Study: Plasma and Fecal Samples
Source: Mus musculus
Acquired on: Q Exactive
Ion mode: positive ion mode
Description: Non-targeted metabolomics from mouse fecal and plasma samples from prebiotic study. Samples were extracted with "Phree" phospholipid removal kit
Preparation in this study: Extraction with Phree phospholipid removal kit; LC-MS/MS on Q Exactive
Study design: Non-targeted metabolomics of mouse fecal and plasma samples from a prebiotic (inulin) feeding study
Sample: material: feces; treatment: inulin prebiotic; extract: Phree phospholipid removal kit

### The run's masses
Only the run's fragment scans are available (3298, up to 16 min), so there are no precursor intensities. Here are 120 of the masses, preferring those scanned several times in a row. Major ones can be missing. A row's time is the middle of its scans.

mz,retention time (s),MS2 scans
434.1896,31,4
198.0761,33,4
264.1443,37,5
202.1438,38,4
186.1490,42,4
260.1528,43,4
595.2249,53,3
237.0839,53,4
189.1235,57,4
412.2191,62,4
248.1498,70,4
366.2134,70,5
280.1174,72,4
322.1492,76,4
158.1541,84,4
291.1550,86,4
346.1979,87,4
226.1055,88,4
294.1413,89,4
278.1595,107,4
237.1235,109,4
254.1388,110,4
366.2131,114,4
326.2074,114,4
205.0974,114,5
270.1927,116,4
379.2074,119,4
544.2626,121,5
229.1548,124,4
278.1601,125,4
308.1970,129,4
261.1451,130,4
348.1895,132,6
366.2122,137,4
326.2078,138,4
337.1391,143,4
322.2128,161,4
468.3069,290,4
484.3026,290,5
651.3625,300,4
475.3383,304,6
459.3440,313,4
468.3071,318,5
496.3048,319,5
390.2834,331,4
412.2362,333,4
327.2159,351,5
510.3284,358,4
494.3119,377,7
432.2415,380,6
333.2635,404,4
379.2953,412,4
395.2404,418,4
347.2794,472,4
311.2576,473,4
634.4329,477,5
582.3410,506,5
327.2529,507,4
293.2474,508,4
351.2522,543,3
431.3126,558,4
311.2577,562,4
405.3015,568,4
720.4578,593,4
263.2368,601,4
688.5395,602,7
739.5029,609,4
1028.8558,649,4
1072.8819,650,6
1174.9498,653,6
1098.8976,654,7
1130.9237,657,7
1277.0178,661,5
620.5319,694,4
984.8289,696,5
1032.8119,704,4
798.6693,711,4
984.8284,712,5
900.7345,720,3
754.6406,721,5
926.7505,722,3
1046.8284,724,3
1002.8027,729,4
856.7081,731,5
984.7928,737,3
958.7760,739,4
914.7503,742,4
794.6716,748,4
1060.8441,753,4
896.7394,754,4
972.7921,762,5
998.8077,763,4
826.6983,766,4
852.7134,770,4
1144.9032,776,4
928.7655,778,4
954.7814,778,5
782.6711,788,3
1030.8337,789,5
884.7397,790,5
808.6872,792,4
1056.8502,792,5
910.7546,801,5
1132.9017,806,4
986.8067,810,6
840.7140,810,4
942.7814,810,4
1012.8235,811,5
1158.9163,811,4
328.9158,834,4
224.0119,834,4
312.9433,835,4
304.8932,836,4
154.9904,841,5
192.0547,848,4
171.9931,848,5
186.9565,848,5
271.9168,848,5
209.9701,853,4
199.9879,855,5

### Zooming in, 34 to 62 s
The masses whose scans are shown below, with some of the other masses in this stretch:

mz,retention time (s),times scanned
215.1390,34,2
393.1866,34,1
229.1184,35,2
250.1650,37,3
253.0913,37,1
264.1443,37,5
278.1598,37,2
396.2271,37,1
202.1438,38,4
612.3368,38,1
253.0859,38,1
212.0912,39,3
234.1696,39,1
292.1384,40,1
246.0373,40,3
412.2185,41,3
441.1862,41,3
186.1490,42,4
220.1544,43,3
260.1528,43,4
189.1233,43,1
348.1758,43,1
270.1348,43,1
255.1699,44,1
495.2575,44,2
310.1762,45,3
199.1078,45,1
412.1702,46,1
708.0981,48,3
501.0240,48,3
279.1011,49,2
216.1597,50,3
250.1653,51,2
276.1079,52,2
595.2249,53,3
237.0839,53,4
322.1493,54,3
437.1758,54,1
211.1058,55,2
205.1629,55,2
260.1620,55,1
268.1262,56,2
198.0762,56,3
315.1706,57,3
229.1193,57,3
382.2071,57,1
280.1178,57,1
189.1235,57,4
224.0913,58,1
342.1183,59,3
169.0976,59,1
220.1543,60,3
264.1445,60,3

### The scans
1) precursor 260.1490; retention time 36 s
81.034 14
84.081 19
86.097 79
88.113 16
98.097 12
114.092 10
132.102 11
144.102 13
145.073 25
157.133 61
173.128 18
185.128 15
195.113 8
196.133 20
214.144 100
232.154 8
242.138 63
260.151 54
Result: Ion formula C12H22NO5+; adduct and structure open. Class: Carboxylic acids and derivatives.
Peaks: 260.151: precursor; 242.138: C12H20NO4+; 232.154: C11H22NO4+; 214.144: C11H20NO3+; 196.133: C11H18NO2+; 144.102: C7H14NO2+; 132.102: C6H14NO2+; 114.092: C6H12NO+; 98.097: C6H12N+; 88.113: C5H14N+; 86.097: C5H12N+; 84.081: C5H10N+; 81.034: C5H5O+

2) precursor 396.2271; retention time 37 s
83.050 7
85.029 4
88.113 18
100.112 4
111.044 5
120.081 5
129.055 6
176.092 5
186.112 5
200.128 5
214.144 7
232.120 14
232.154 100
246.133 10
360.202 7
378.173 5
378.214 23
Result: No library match. No confident formula. Fragments with one fitting formula: 129.055 C6H9O3+, 111.044 C6H7O2+, 88.113 C5H14N+, 83.050 C5H7O+.

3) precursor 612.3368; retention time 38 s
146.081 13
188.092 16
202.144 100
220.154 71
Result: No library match. Candidate ion formulas, none certain: C31H50NO11+, score 0.58. The first would be C31H46O11 as [M+NH4]+. Under C31H50NO11+: peaks explained: 220.154 C10H22NO4+, 202.144 C10H20NO3+, 188.092 C8H14NO4+.

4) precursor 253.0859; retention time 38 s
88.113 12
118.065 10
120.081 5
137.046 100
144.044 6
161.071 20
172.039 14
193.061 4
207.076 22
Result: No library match. No confident formula. Fragments with one fitting formula: 137.046 C5H5N4O+, 118.065 C8H8N+, 88.113 C5H14N+.

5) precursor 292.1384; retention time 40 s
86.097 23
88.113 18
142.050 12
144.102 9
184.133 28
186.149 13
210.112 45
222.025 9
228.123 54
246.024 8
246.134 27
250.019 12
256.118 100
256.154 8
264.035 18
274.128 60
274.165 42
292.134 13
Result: Likely formula C12H21NO7 ([M+H]+, ion C12H22NO7+). Class: Carboxylic acids and derivatives.
Peaks: 274.128: C12H20NO6+; 256.118: C12H18NO5+; 246.134: C11H20NO5+; 228.123: C11H18NO4+; 210.112: C11H16NO3+; 186.149: C10H20NO2+; 184.133: C10H18NO2+; 144.102: C7H14NO2+; 142.050: C6H8NO3+; 88.113: C5H14N+; 86.097: C5H12N+

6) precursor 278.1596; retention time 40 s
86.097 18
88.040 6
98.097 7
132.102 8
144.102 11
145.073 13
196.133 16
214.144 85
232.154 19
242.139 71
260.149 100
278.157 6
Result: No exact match. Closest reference: a known compound, CC(C)CC(NC(C=O)C(O)C(O)C(O)CO)C(=O)O ([M+H]+ 294.1547), shifted by -15.9949 (-O). Ion C12H24NO6+, neutral C12H23NO6. Suggests one oxygen fewer (a deoxy form). The link is tentative.
Peaks: 278.157: precursor; 260.149: C12H22NO5+; 242.139: C12H20NO4+; 232.154: C11H22NO4+; 214.144: C11H20NO3+; 196.133: C11H18NO2+; 132.102: C6H14NO2+; 86.097: C5H12N+

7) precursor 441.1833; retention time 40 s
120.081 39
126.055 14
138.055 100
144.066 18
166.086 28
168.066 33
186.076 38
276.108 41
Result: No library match. No confident formula. Fragments with one fitting formula: 144.066 C6H10NO3+, 138.055 C7H8NO2+, 126.055 C6H8NO2+, 120.081 C8H10N+. Commonly read as 120.081 (phenylalanine immonium), though other structures fit.

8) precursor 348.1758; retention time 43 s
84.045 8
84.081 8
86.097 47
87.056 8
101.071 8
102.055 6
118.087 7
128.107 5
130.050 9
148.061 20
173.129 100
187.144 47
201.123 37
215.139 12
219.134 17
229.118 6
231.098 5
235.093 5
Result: Likely formula C14H25N3O7 ([M+H]+, ion C14H26N3O7+). Class: Polypeptides.
Possible structures for C14H25N3O7 [M+H]+ (probability): Leu-Ser-Glu, CC(C)CC(N)C(=O)NC(CO)C(=O)NC(CCC(=O)O)C(=O)O 17%; other 83%
Peaks: 235.093: C8H15N2O6+; 231.098: C9H15N2O5+; 229.118: C10H17N2O4+; 219.134: C9H19N2O4+; 215.139: C10H19N2O3+; 201.123: C9H17N2O3+; 187.144: C9H19N2O2+; 173.129: C8H17N2O2+; 148.061: C5H10NO4+; 130.050: C5H8NO3+; 128.107: C7H14NO+; 118.087: C5H12NO2+; 102.055: C4H8NO2+; 101.071: C4H9N2O+; 87.056: C3H7N2O+; 86.097: C5H12N+; 84.081: C5H10N+; 84.045: C4H6NO+

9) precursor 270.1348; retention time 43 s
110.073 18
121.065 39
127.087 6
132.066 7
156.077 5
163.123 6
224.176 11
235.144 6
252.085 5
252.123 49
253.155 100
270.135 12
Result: Ion formula probably C13H20NO5+. This scan alone may not settle the call.

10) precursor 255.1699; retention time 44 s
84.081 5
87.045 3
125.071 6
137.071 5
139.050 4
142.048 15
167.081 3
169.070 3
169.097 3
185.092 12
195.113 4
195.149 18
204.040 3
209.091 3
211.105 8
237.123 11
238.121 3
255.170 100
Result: Ion formula C13H23N2O3+; adduct and structure open. This scan alone may not settle the call.
Peaks: 255.170: precursor; 195.149: C11H19N2O+; 195.113: C10H15N2O2+; 185.092: C8H13N2O3+; 169.097: C8H13N2O2+; 167.081: C8H11N2O2+; 139.050: C6H7N2O2+; 137.071: C7H9N2O+; 125.071: C6H9N2O+; 87.045: C4H7O2+; 84.081: C5H10N+

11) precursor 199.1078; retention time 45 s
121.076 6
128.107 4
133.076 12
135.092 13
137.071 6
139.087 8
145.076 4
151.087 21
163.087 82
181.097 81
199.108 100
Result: Likely formula C9H14N2O3 ([M+H]+, ion C9H15N2O3+). Class: Diazines.
Possible structures for C9H14N2O3 [M+H]+ (probability): 2-Methyl-3-(2',3',4'-trihydroxybutyl)pyrazine, Cc1nccnc1CC(O)C(O)CO 26%; 4-(6-methylpyrazin-2-yl)butane-1,2,3-triol, Cc1cncc(CC(O)C(O)CO)n1 22%; other 52%
Peaks: 199.108: precursor; 181.097: C9H13N2O2+; 163.087: C9H11N2O+; 151.087: C8H11N2O+; 145.076: C9H9N2+; 139.087: C7H11N2O+; 137.071: C7H9N2O+; 135.092: C8H11N2+; 133.076: C8H9N2+; 128.107: C7H14NO+; 121.076: C7H9N2+

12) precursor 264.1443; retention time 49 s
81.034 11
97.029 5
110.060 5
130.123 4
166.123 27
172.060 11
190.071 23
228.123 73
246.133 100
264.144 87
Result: [M+H]+ of C11H21NO6; a weak lead is 3,4,5,6-tetrahydroxy-N-(3-methylbutyl)oxane-2-carboxamide, CC(C)CCNC(=O)C1OC(O)C(O)C(O)C1O or something close to it. Class: Organooxygen compounds.
Peaks: 264.144: precursor; 246.133: C11H20NO5+; 228.123: C11H18NO4+; 190.071: C7H12NO5+; 166.123: C10H16NO+; 130.123: C7H16NO+; 110.060: C6H8NO+; 97.029: C5H5O2+; 81.034: C5H5O+

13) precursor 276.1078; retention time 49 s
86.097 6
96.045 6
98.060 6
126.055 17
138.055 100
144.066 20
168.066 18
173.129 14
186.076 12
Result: Ion formula C11H18NO7+; adduct and structure open. Class: Organooxygen compounds.
Peaks: 186.076: C8H12NO4+; 168.066: C8H10NO3+; 144.066: C6H10NO3+; 138.055: C7H8NO2+; 126.055: C6H8NO2+; 98.060: C5H8NO+; 96.045: C5H6NO+; 86.097: C5H12N+

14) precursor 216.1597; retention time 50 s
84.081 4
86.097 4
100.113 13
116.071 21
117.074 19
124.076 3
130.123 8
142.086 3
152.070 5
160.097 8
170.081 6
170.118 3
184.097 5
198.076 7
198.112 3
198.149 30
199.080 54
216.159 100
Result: Ion formula probably C11H22NO3+.

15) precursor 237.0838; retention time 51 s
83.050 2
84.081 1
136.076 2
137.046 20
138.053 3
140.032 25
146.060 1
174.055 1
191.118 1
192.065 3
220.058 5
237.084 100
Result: Ion formula probably C9H14N2NaO4+.
Possible structures for C9H14N2O4 [M+Na]+ (probability): NC(=O)CCC(=O)N1CCCC1C(=O)O (in silico) 12%; other 88%
Peaks: 237.084: precursor; 220.058: C9H11NNaO4+; 146.060: C9H8NO+; 140.032: C4H7NNaO3+; 138.053: C5H9NNaO2+; 136.076: C8H10NO+; 84.081: C5H10N+; 83.050: C5H7O+

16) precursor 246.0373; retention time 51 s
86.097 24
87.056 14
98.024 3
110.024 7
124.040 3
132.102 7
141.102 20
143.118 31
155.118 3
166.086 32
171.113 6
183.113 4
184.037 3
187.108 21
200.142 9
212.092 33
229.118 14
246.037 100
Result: Ion formula C10H9NNaO5+; adduct and structure open. This ion alone may not settle the call. Some main peaks are unassigned, so the spectrum may be mixed.

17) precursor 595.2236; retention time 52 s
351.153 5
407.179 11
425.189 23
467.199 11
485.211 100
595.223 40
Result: C32H33F2N2O7+ fits the precursor's mass; [M+H]+ of C32H32F2N2O7. Structure not assigned.
Peaks: 595.223: precursor; 351.153: C18H21F2N2O3+

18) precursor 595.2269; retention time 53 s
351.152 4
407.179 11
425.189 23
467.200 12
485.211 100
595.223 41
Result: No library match. Candidate ion formulas, none certain: C29H36N2NaO10+, score 0.09.

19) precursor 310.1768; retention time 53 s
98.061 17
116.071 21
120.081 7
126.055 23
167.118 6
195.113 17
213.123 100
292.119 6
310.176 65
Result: Likely Pro-Pro-Pro, O=C(O)C1CCCN1C(=O)C1CCCN1C(=O)C1CCCN1 or a close isomer (C15H23N3O4, [M+H]+). Class: Polypeptides.
Peaks: 310.176: precursor; 213.123: C10H17N2O3+; 195.113: C10H15N2O2+; 167.118: C9H15N2O+; 126.055: C6H8NO2+; 120.081: C8H10N+; 116.071: C5H10NO2+; 98.061: C5H8NO+

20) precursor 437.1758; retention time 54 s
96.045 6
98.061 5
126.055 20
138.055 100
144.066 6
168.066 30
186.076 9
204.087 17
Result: [M+H]+ of C17H28N2O11; a weak lead is (NAG)(anMUR)-None, CC(=O)NC1C(OC2C3COC(O3)C(N)C2OC(C)C(=O)O)OC(CO)C(O)C1O or something close to it. Class: Organooxygen compounds.
Possible structures for C17H28N2O11 [M+H]+ (probability): (NAG)(anMUR)-None, CC(=O)NC1C(OC2C3COC(O3)C(N)C2OC(C)C(=O)O)OC(CO)C(O)C1O 20%; other 80%
Peaks: 204.087: C8H14NO5+; 186.076: C8H12NO4+; 168.066: C8H10NO3+; 144.066: C6H10NO3+; 138.055: C7H8NO2+; 126.055: C6H8NO2+; 98.061: C5H8NO+; 96.045: C5H6NO+

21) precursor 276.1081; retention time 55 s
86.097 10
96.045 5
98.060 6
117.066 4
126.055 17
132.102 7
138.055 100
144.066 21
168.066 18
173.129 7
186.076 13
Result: [M+H-H2O]+ of C11H19NO8, probably N-Acetylmuramic Acid, CC(=O)NC1C(O)OC(CO)C(O)C1OC(C)C(=O)O. Class: Organooxygen compounds.
Possible structures (probability): N-Acetylmuramic Acid, CC(=O)NC1C(O)OC(CO)C(O)C1OC(C)C(=O)O as [M+H-H2O]+ 76%; CC(O)=NC1C2OCC(O2)C(O)C1OC(C)C(=O)O as [M+H]+ 13%; other 11%
Peaks: 186.076: C8H12NO4+; 168.066: C8H10NO3+; 144.066: C6H10NO3+; 138.055: C7H8NO2+; 132.102: C6H14NO2+; 126.055: C6H8NO2+; 98.060: C5H8NO+; 96.045: C5H6NO+; 86.097: C5H12N+

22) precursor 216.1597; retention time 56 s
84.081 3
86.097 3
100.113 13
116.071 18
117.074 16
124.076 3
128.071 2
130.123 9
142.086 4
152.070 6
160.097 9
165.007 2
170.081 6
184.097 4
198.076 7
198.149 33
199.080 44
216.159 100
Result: Ion formula probably C11H22NO3+.
Peaks: 216.159: precursor; 198.149: C11H20NO2+; 160.097: C7H14NO3+; 142.086: C7H12NO2+; 130.123: C7H16NO+; 128.071: C6H10NO2+; 116.071: C5H10NO2+; 100.113: C6H14N+; 86.097: C5H12N+; 84.081: C5H10N+

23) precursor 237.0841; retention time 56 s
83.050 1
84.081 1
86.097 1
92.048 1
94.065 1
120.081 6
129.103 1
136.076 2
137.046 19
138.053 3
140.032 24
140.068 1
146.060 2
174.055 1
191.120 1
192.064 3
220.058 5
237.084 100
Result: Ion formula probably C9H14N2NaO4+.
Possible structures for C9H14N2O4 [M+Na]+ (probability): NC(=O)CCC(=O)N1CCCC1C(=O)O (in silico) 12%; other 88%
Peaks: 237.084: precursor; 220.058: C9H11NNaO4+; 146.060: C9H8NO+; 140.068: C5H11NNaO2+; 140.032: C4H7NNaO3+; 138.053: C5H9NNaO2+; 136.076: C8H10NO+; 129.103: C6H13N2O+; 120.081: C8H10N+; 94.065: C6H8N+; 92.048: C4H7NNa+; 86.097: C5H12N+; 84.081: C5H10N+; 83.050: C5H7O+

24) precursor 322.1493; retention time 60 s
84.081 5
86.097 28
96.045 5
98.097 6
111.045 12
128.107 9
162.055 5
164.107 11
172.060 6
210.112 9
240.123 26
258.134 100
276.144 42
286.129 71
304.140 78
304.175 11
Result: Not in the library, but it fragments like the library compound (CC(C)(C)C(N)C(=O)OCC(=O)C(O)C(O)C(O)CO) offset by +27.9949 = +CO. Likely C13H23NO8, observed as [M+H]+. The link is tentative.
Peaks: 304.140: C13H22NO7+; 286.129: C13H20NO6+; 276.144: C12H22NO6+; 258.134: C12H20NO5+; 240.123: C12H18NO4+; 210.112: C11H16NO3+; 164.107: C10H14NO+; 128.107: C7H14NO+; 98.097: C6H12N+; 86.097: C5H12N+; 84.081: C5H10N+

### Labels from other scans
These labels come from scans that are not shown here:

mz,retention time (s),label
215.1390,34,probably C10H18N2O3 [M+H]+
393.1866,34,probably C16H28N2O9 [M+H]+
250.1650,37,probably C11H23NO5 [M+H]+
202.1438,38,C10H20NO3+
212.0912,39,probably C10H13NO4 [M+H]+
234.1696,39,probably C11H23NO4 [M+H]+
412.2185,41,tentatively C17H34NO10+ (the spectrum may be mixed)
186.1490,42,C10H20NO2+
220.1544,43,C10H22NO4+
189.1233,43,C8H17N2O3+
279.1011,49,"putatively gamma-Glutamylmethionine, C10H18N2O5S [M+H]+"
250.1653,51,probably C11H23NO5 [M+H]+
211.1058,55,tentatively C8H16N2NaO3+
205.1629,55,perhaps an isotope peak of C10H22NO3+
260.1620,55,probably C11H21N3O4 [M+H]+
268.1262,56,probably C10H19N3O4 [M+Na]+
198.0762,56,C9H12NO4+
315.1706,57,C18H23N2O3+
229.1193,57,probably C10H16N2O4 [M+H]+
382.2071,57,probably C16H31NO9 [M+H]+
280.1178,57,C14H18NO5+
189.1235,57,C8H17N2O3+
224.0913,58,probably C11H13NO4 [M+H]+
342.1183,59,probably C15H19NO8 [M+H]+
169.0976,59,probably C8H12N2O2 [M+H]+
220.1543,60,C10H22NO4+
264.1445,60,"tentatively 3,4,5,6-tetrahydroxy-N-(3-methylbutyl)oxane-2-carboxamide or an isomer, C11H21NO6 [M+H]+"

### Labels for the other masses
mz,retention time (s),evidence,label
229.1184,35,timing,probably [M+NH4]+ of the molecule that gives 212.0912 (C10H13NO4)
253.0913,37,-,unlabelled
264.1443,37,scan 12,"tentatively 3,4,5,6-tetrahydroxy-N-(3-methylbutyl)oxane-2-carboxamide or an isomer, C11H21NO6 [M+H]+"
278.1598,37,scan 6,probably C12H23NO6 [M+H]+
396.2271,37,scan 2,unlabelled
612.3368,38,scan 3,unlabelled
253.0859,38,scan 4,unlabelled
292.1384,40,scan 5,probably C12H21NO7 [M+H]+
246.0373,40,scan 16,probably C10H9NNaO5+ (the spectrum may be mixed)
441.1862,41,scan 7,unlabelled
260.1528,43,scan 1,C12H22NO5+
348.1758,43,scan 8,probably C14H25N3O7 [M+H]+
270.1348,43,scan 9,tentatively C13H20NO5+
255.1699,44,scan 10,probably C13H23N2O3+
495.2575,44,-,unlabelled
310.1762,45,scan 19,"likely Pro-Pro-Pro or an isomer, C15H23N3O4 [M+H]+"
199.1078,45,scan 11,probably C9H14N2O3 [M+H]+
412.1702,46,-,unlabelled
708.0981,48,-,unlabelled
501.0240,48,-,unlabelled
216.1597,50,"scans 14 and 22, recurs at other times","tentatively C11H22NO3+ (perhaps background, or a peak's tail)"
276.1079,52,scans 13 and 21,"likely N-Acetylmuramic Acid, C11H19NO8 [M+H-H2O]+"
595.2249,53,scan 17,probably C32H32F2N2O7 [M+H]+
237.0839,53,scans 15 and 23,tentatively C9H14N2NaO4+
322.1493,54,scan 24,probably C13H23NO8 [M+H]+
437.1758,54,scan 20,"tentatively (NAG)(anMUR)-None or an isomer, C17H28N2O11 [M+H]+"

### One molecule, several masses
- At 39 s, 2 masses probably come from one molecule, C10H13NO4: 212.0912 [M+H]+ and 229.1184 [M+NH4]+.